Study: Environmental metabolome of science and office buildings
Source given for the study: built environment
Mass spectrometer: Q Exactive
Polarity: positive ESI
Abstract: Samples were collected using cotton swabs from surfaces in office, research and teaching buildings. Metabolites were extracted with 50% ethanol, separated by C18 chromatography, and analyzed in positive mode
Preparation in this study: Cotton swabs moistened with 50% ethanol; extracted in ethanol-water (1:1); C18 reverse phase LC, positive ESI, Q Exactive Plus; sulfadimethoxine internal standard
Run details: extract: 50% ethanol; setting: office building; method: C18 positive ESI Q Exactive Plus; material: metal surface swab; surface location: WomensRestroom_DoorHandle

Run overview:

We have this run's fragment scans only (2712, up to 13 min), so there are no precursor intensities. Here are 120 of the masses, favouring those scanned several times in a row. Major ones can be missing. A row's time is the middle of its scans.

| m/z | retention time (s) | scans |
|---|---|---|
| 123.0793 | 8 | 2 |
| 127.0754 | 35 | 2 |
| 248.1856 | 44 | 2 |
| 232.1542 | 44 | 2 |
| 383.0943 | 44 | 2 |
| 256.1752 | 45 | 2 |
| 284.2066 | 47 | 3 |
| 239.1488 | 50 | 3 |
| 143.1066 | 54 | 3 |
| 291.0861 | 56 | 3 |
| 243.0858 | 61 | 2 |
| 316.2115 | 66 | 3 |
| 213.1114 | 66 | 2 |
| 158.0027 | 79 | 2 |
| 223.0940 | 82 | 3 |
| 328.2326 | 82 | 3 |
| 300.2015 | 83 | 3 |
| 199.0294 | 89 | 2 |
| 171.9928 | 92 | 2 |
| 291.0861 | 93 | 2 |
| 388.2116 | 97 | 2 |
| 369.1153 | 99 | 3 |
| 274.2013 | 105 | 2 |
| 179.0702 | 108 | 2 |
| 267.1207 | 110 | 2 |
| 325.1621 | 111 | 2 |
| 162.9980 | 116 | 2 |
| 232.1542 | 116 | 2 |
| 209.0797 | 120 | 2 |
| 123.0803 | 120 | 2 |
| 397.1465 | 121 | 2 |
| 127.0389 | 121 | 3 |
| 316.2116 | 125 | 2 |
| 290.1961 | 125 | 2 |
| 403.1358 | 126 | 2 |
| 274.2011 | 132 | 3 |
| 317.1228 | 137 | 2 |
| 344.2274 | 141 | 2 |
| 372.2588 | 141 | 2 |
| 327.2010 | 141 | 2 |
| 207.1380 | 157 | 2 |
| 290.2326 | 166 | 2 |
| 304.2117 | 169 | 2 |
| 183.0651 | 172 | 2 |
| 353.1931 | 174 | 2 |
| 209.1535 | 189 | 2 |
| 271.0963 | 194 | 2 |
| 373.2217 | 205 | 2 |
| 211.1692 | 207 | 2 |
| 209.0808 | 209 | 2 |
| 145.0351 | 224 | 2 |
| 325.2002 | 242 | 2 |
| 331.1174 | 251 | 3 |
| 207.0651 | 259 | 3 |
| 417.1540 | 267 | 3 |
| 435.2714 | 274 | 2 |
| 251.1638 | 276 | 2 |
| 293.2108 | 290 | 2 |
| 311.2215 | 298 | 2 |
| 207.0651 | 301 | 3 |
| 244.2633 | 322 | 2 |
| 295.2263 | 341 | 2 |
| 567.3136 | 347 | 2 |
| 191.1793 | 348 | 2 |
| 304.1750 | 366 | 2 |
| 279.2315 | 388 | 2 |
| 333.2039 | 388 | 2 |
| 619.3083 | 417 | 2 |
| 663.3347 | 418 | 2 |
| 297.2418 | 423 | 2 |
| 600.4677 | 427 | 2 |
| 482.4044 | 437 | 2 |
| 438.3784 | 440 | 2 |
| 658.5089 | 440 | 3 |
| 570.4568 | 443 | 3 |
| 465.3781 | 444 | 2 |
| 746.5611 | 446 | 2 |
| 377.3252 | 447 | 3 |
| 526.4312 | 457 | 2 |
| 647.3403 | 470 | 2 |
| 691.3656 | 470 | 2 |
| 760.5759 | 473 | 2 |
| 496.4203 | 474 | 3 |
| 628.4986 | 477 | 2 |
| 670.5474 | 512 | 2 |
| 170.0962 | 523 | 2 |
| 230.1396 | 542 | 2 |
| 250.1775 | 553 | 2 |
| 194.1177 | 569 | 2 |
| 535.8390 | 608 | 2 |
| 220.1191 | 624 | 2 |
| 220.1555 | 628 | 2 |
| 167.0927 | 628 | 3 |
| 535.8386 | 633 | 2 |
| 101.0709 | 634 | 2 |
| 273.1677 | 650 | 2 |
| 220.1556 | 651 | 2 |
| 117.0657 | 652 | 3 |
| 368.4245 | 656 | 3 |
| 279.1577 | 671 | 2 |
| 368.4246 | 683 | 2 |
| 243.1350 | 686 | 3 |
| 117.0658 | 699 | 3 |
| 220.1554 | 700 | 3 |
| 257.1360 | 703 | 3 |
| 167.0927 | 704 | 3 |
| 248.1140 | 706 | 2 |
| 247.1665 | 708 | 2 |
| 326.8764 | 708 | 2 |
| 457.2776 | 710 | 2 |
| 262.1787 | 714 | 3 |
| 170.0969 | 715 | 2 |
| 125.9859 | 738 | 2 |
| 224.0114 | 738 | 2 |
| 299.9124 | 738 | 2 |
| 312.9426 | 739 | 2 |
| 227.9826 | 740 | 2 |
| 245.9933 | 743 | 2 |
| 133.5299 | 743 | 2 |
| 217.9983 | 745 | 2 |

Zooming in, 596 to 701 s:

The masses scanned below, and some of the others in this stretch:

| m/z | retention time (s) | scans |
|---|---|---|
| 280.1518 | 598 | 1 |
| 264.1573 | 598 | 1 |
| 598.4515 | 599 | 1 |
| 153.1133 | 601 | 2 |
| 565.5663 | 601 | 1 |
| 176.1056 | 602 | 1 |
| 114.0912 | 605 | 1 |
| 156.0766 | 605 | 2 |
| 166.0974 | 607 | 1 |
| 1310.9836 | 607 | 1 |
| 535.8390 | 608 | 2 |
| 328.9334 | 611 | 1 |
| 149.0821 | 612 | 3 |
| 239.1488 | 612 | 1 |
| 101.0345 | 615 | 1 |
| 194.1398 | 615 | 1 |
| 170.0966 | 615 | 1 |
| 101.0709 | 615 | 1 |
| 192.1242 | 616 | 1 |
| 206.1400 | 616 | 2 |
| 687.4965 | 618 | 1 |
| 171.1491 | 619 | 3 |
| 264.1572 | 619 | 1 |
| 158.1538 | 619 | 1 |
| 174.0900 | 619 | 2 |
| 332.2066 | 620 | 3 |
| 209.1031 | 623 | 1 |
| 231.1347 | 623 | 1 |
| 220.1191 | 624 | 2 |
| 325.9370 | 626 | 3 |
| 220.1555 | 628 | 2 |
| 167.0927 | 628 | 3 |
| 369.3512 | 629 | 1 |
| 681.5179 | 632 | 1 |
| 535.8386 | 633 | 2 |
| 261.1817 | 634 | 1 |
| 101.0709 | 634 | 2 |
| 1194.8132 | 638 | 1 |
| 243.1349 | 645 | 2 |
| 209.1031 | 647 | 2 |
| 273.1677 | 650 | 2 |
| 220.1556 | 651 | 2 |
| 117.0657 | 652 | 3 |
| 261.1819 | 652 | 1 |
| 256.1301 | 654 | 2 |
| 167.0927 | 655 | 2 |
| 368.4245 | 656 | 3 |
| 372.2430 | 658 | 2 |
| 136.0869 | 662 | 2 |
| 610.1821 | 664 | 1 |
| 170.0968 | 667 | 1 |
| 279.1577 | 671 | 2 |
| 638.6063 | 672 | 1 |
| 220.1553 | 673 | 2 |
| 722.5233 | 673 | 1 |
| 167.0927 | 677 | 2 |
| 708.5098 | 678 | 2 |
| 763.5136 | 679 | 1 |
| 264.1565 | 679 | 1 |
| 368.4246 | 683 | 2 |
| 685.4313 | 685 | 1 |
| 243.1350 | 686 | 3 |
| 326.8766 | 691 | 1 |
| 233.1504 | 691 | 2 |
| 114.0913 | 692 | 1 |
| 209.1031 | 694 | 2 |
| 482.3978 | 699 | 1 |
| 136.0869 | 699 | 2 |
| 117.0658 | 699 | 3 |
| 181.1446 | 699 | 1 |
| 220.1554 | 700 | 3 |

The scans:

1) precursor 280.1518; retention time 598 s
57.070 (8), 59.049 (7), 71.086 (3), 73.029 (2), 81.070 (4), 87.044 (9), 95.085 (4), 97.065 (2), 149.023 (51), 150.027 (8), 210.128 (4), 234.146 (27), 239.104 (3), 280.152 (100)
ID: Ion formula probably C13H23NNaO4+. This ion alone may not settle the call.

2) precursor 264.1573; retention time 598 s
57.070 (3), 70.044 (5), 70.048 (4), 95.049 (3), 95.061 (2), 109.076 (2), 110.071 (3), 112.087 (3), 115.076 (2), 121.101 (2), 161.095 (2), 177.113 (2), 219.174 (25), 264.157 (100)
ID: Likely siloxane background ion. A better scan would help confirm this.

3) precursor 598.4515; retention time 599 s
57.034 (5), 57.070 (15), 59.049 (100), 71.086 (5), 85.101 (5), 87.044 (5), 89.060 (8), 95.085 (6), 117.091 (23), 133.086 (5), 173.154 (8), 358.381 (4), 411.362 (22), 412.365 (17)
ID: Ion formula probably C30H64NO10+. This spectrum alone may not be enough to confirm it.
Annotated peaks:
- 173.154 = C10H21O2+
- 133.086 = C6H13O3+
- 117.091 = C6H13O2+
- 95.085 = C7H11+
- 89.060 = C4H9O2+
- 87.044 = C4H7O2+
- 85.101 = C6H13+
- 71.086 = C5H11+
- 59.049 = C3H7O+
- 57.070 = C4H9+
- 57.034 = C3H5O+
Possible structures for C30H60O10 [M+NH4]+ (probability):
- CCCCCCCCCCCCCCOCCOCCOCCOCCOCCOCCOCCOCC(=O)O, p=26%
- something else, p=74%

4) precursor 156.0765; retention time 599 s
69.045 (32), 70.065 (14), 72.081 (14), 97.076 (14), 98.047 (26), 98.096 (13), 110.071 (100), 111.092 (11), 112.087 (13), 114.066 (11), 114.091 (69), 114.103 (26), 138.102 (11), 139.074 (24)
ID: [M+H]+ of C6H9N3O2; best candidate, uncertain: histidine, NC(Cc1c[nH]cn1)C(=O)O.
Annotated peaks:
- 139.074 = C6H9N3O+•
- 114.066 = C4H8N3O+ (C2H2O lost)
- 112.087 = C5H10N3+ (CO2 lost)
- 110.071 = C5H8N3+ (CH2O2 lost)
- 97.076 = C5H9N2+ (CHNO2 lost)
- 72.081 = C4H10N+ (C2N2O2 lost)
- 70.065 = C4H8N+ (C2H2N2O2 lost)
- 69.045 = C3H5N2+ (C3H5NO2 lost)
Possible structures for C6H9N3O2 [M+H]+ (probability):
- histidine, NC(Cc1c[nH]cn1)C(=O)O, p=56%
- something else, p=44%

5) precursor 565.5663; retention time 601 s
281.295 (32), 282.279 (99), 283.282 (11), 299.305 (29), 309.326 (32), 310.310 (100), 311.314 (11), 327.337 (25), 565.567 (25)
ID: [M+H]+ of C36H72N2O2; probably N-[2-(hexadecanoylamino)ethyl]octadecanamide, CCCCCCCCCCCCCCCCCC(=O)NCCNC(=O)CCCCCCCCCCCCCCC or a near isomer.
Annotated peaks:
- 565.567 = C36H73N2O2+ precursor
- 327.337 = C20H43N2O+
- 310.310 = C20H40NO+
- 309.326 = C20H41N2+
- 299.305 = C18H39N2O+
- 282.279 = C18H36NO+
- 281.295 = C18H37N2+

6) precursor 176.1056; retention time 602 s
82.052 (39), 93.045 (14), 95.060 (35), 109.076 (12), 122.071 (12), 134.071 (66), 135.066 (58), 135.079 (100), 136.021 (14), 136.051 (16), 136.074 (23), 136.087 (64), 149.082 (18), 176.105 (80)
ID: Fragments with one fitting formula: 149.082 C7H9N4+, 136.087 C7H10N3+, 135.066 C6H7N4+, 134.071 C7H8N3+, 122.071 C6H8N3+, 109.076 C6H9N2+. No confident formula. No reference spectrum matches.

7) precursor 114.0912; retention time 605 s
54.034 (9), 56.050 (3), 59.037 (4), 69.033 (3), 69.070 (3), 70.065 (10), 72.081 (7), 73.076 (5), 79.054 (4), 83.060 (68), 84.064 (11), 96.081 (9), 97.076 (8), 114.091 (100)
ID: Likely formula C6H11NO ([M+H]+, ion C6H12NO+).

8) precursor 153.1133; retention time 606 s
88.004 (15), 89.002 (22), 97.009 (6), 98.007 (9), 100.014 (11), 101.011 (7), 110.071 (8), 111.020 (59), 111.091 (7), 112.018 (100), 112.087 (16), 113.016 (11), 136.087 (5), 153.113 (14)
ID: The ion is C7H13N4+. A better scan would help confirm this. Some main peaks are unassigned, so the spectrum may be mixed.

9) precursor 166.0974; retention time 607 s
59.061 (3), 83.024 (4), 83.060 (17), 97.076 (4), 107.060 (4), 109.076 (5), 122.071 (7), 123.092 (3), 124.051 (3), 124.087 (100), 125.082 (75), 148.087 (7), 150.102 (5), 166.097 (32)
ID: Likely formula C8H11N3O ([M+H]+, ion C8H12N3O+).
Annotated peaks:
- 166.097 = C8H12N3O+ precursor
- 148.087 = C8H10N3+ (H2O lost)
- 124.087 = C6H10N3+ (C2H2O lost)
- 122.071 = C6H8N3+ (C2H4O lost)
- 109.076 = C6H9N2+ (C2H3NO lost)
- 97.076 = C5H9N2+ (C3H3NO lost)
- 83.060 = C4H7N2+ (C4H5NO lost)
- 83.024 = C3H3N2O+ (C5H9N lost)
Possible structures for C8H11N3O [M+H]+ (probability):
- N-(2,5-dimethylpyrimidin-4-yl)acetamide, CC(=O)Nc1nc(C)ncc1C (in silico), p=9%
- CC(=O)Nc1cnc(C)nc1C (in silico), p=4%
- CC(=O)Nc1nc(C)cnc1C (in silico), p=4%
- something else, p=83%

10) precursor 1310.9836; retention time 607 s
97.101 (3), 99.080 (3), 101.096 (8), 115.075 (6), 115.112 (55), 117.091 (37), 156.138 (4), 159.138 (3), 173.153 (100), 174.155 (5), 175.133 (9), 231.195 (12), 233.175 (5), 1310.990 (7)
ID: Fragments with one fitting formula: 173.153 C10H21O2+, 117.091 C6H13O2+, 115.112 C7H15O+, 115.075 C6H11O2+, 101.096 C6H13O+. No confident formula. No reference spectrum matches.

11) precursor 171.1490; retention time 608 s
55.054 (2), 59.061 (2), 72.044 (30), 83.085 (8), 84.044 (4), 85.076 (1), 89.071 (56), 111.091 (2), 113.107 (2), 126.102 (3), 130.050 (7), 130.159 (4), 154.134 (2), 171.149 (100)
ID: Likely formula C9H18N2O ([M+H]+, ion C9H19N2O+).
Annotated peaks:
- 171.149 = C9H19N2O+ precursor
- 89.071 = C3H9N2O+ (C6H10 lost)
- 84.044 = C4H6NO+ (C5H13N lost)
- 83.085 = C6H11+ (C3H8N2O lost)
- 72.044 = C3H6NO+ (C6H13N lost)
Possible structures for C9H18N2O [M+H]+ (probability):
- 3-Cyclohexyl-1,1-dimethylurea, CN(C)C(=O)NC1CCCCC1, p=25%
- something else, p=75%

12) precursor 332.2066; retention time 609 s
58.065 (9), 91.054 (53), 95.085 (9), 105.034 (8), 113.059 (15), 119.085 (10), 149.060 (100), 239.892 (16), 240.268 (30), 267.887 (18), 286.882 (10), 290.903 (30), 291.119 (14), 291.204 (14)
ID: Ion formula probably C16H30NO6+. This spectrum alone may not be enough to confirm it.
Annotated peaks:
- 149.060 = C9H9O2+
- 119.085 = C9H11+
- 113.059 = C6H9O2+
- 105.034 = C7H5O+
- 95.085 = C7H11+
- 91.054 = C7H7+
- 58.065 = C3H8N+

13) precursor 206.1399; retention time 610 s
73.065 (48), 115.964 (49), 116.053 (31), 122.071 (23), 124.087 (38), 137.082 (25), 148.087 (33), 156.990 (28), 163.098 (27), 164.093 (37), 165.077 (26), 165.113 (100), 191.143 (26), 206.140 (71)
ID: Ion formula probably C10H16N5+. A better scan would help confirm this.
Annotated peaks:
- 206.140 = C10H16N5+ precursor
- 165.113 = C8H13N4+ (C2H3N lost)
- 164.093 = C7H10N5+ (C3H6 lost)
- 163.098 = C8H11N4+ (C2H5N lost)
- 148.087 = C8H10N3+ (C2H6N2 lost)
- 137.082 = C6H9N4+ (C4H7N lost)
- 124.087 = C6H10N3+ (C4H6N2 lost)
- 122.071 = C6H8N3+ (C4H8N2 lost)

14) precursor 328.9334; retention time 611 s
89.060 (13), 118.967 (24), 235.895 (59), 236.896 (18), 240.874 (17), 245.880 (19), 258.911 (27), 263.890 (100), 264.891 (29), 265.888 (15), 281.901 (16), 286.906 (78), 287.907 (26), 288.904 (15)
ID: Likely inorganic or metal-containing ion.

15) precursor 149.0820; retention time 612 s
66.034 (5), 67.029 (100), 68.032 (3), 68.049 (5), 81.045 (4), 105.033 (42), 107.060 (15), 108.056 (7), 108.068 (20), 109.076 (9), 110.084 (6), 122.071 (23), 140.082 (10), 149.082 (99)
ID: Likely formula C7H8N4 ([M+H]+, ion C7H9N4+).
Annotated peaks:
- 149.082 = C7H9N4+ precursor
- 122.071 = C6H8N3+ (HCN lost)
- 109.076 = C6H9N2+ (CN2 lost)
- 108.068 = C6H8N2+•
- 108.056 = C5H6N3+ (C2H3N lost)
- 107.060 = C6H7N2+ (CH2N2 lost)
- 68.049 = C4H6N+ (C3H3N3 lost)
- 67.029 = C3H3N2+ (C4H6N2 lost)
- 66.034 = C4H4N+ (C3H5N3 lost)
Possible structures for C7H8N4 [M+H]+ (probability):
- (4,6-Dimethylpyrimidin-2-yl)cyanamide, Cc1cc(C)nc(NC#N)n1, p=9%
- (2,6-dimethylpyrimidin-4-yl)cyanamide, Cc1cc(NC#N)nc(C)n1, p=9%
- 5,7-dimethyl-[1,2,4]triazolo[1,5-a]pyrimidine, Cc1cc(C)n2ncnc2n1, p=6%
- something else, p=76%

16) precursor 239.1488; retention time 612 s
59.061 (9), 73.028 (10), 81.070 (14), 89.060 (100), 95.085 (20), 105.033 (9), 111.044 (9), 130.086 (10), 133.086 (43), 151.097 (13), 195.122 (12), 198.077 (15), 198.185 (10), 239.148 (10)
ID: [M+H]+ of C10H22O6; a weak lead is pentaethylene glycol, OCCOCCOCCOCCOCCO or something close to it.
Annotated peaks:
- 239.148 = C10H23O6+ precursor
- 195.122 = C8H19O5+ (C2H4O lost)
- 151.097 = C6H15O4+ (C4H8O2 lost)
- 133.086 = C6H13O3+
- 111.044 = C6H7O2+
- 105.033 = C7H5O+
- 95.085 = C7H11+
- 89.060 = C4H9O2+
- 81.070 = C6H9+
- 73.028 = C3H5O2+
Possible structures for C10H22O6 [M+H]+ (probability):
- pentaethylene glycol, OCCOCCOCCOCCOCCO, p=43%
- something else, p=57%

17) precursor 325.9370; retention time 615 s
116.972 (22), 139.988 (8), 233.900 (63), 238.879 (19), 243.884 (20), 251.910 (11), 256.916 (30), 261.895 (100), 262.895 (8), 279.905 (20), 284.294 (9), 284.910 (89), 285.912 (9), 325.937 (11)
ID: Likely inorganic or metal-containing ion.

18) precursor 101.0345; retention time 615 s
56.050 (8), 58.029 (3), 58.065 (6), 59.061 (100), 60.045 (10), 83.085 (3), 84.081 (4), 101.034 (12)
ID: Likely formula C3H4N2O2 ([M+H]+, ion C3H5N2O2+). Some main peaks are unassigned, so the spectrum may be mixed.

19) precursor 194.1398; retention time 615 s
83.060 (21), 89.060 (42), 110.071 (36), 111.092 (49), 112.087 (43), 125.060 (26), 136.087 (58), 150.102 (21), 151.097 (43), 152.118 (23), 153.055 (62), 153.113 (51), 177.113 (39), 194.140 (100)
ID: Ion formula probably C9H16N5+.
Annotated peaks:
- 194.140 = C9H16N5+ precursor
- 153.113 = C7H13N4+ (C2H3N lost)
- 152.118 = C8H14N3+ (CH2N2 lost)
- 151.097 = C7H11N4+ (C2H5N lost)
- 150.102 = C8H12N3+ (CH4N2 lost)
- 136.087 = C7H10N3+ (C2H6N2 lost)
- 112.087 = C5H10N3+ (C4H6N2 lost)
- 111.092 = C6H11N2+ (C3H5N3 lost)
- 110.071 = C5H8N3+ (C4H8N2 lost)
- 83.060 = C4H7N2+

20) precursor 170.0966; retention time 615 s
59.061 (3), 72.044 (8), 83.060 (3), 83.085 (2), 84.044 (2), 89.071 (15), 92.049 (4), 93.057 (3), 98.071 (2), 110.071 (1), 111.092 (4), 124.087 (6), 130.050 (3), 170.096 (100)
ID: Ion formula probably C12H12N+.

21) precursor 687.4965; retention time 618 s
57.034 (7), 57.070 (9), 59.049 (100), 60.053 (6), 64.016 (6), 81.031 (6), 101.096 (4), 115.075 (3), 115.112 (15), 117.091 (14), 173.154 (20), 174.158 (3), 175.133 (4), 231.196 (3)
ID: Tentative formulas, best first: C38H72O8P+ 0.62; C45H67O5+ 0.19; C37H71N2O7S+ 0.14. If right, neutral C38H71O8P, [M+H]+. Assuming C38H72O8P+: assigned product ions: 173.154 C10H21O2+, 117.091 C6H13O2+, 115.112 C7H15O+, 101.096 C6H13O+, 59.049 C3H7O+, 57.070 C4H9+, 57.034 C3H5O+. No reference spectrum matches.

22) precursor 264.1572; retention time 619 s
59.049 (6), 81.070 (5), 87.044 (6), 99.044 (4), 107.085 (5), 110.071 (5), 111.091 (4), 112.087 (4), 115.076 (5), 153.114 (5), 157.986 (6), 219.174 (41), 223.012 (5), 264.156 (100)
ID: Fragments with one fitting formula: 153.114 C7H13N4+, 115.076 C6H11O2+, 112.087 C5H10N3+, 111.091 C6H11N2+, 107.085 C8H11+, 99.044 C5H7O2+, 87.044 C4H7O2+, 81.070 C6H9+, 59.049 C3H7O+. No confident formula. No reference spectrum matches.

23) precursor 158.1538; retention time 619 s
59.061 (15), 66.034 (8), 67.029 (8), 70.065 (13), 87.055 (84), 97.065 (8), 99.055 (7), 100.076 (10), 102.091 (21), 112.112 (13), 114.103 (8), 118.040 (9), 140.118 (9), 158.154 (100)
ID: Likely formula C9H19NO ([M+H]+, ion C9H20NO+).

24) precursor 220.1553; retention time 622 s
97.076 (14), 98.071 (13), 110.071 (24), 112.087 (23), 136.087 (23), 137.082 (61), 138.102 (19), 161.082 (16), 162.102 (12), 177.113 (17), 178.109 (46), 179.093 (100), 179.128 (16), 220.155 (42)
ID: Ion formula probably C11H18N5+.
Annotated peaks:
- 220.155 = C11H18N5+ precursor
- 179.128 = C9H15N4+ (C2H3N lost)
- 178.109 = C8H12N5+ (C3H6 lost)
- 162.102 = C9H12N3+ (C2H6N2 lost)
- 161.082 = C8H9N4+ (C3H9N lost)
- 138.102 = C7H12N3+ (C4H6N2 lost)
- 137.082 = C6H9N4+ (C5H9N lost)
- 136.087 = C7H10N3+ (C4H8N2 lost)
- 112.087 = C5H10N3+
- 110.071 = C5H8N3+
- 98.071 = C4H8N3+
- 97.076 = C5H9N2+

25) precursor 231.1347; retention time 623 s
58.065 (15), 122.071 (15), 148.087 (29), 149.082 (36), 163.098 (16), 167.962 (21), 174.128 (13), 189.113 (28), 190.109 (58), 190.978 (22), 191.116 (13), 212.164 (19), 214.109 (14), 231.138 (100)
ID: Precursor loses NH3 to 214.109. Fragments with one fitting formula: 174.128 C12H16N+, 163.098 C8H11N4+, 149.082 C7H9N4+, 148.087 C8H10N3+, 122.071 C6H8N3+, 58.065 C3H8N+. Tentative formulas, best first: C11H15N6+ 0.45. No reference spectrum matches.

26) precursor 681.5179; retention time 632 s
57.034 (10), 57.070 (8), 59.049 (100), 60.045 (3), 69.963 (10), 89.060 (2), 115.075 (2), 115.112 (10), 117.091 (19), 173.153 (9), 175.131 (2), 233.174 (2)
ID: Fragments with one fitting formula: 173.153 C10H21O2+, 117.091 C6H13O2+, 115.112 C7H15O+, 59.049 C3H7O+, 57.070 C4H9+, 57.034 C3H5O+. No confident formula. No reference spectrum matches.

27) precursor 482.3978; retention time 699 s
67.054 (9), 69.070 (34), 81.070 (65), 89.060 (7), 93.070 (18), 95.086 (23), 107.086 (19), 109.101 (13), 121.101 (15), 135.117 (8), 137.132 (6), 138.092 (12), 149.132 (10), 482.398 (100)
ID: Tentative formulas, best first: C32H52NO2+ 0.69. Assuming C32H52NO2+: fragments: 149.132 C11H17+, 138.092 C8H12NO+, 137.132 C10H17+, 135.117 C10H15+, 121.101 C9H13+, 109.101 C8H13+, 107.086 C8H11+, 95.086 C7H11+, 93.070 C7H9+, 81.070 C6H9+, 69.070 C5H9+, 67.054 C5H7+. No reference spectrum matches.

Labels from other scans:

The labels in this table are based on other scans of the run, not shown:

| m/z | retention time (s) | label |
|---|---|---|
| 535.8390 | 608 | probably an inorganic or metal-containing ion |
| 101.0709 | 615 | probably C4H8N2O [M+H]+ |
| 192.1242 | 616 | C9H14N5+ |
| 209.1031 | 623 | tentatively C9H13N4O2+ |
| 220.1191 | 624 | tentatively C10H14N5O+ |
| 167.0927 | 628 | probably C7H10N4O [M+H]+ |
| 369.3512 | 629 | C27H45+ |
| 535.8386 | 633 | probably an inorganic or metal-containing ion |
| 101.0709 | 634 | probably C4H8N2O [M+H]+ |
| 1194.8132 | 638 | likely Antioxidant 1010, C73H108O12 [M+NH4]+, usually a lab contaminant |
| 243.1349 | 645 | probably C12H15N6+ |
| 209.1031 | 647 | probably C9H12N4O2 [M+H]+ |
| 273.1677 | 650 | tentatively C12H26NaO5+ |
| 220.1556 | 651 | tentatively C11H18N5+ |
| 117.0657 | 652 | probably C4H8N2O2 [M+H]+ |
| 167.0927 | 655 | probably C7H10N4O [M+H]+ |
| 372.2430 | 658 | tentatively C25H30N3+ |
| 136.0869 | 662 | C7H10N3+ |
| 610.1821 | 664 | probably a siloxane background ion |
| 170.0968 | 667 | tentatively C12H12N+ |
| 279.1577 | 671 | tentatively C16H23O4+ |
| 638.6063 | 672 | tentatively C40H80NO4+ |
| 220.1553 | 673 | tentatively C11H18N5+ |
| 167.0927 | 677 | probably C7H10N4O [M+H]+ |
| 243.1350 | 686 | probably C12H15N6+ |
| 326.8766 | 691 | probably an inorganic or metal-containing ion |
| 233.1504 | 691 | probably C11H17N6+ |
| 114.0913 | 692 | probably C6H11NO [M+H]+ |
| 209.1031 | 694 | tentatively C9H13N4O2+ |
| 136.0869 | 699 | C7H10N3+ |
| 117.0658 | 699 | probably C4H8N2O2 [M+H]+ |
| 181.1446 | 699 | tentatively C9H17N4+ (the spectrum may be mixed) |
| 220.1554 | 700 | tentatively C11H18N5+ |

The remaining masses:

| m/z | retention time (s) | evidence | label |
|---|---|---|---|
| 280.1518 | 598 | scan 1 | tentatively C13H23NNaO4+ |
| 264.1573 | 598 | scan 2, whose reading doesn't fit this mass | unlabelled |
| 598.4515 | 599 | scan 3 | tentatively C30H64NO10+ |
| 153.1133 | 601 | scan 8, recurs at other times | probably C7H13N4+ (the spectrum may be mixed) (perhaps background, or a peak's tail) |
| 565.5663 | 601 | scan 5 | likely N-[2-(hexadecanoylamino)ethyl]octadecanamide or an isomer, C36H72N2O2 [M+H]+, usually a lab contaminant |
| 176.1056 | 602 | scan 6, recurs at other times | unlabelled (perhaps background, or a peak's tail) |
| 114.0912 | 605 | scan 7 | probably C6H11NO [M+H]+ |
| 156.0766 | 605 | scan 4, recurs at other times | tentatively histidine, C6H9N3O2 [M+H]+ (perhaps background, or a peak's tail) |
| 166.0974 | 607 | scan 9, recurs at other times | probably C8H11N3O [M+H]+ (perhaps background, or a peak's tail) |
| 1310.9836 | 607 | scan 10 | unlabelled |
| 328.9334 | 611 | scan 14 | probably an inorganic or metal-containing ion |
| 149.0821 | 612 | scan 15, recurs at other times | probably C7H8N4 [M+H]+ (perhaps background, or a peak's tail) |
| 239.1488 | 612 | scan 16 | tentatively pentaethylene glycol or an isomer, C10H22O6 [M+H]+, usually a lab contaminant |
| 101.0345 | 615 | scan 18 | probably C3H4N2O2 [M+H]+ (the spectrum may be mixed) |
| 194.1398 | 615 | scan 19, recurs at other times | tentatively C9H16N5+ (perhaps background, or a peak's tail) |
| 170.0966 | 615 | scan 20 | tentatively C12H12N+ |
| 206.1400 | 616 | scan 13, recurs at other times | tentatively C10H16N5+ (perhaps background, or a peak's tail) |
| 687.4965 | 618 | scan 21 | unlabelled |
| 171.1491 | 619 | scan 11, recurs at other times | probably C9H18N2O [M+H]+ (perhaps background, or a peak's tail) |
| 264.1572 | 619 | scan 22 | unlabelled |
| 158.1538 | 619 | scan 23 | probably C9H19NO [M+H]+ |
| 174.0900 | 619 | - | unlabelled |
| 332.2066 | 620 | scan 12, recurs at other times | tentatively C16H30NO6+ (perhaps background, or a peak's tail) |
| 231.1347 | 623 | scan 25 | unlabelled |
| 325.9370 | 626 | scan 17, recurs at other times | probably an inorganic or metal-containing ion (perhaps background, or a peak's tail) |
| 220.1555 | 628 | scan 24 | tentatively C11H18N5+ |
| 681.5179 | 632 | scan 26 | unlabelled |
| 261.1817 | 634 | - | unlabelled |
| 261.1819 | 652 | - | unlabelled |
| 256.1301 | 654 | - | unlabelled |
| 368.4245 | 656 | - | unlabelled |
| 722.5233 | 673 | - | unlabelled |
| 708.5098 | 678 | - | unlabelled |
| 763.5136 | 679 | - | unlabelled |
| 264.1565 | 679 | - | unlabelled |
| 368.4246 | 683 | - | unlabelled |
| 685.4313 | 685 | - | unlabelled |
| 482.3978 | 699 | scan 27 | unlabelled |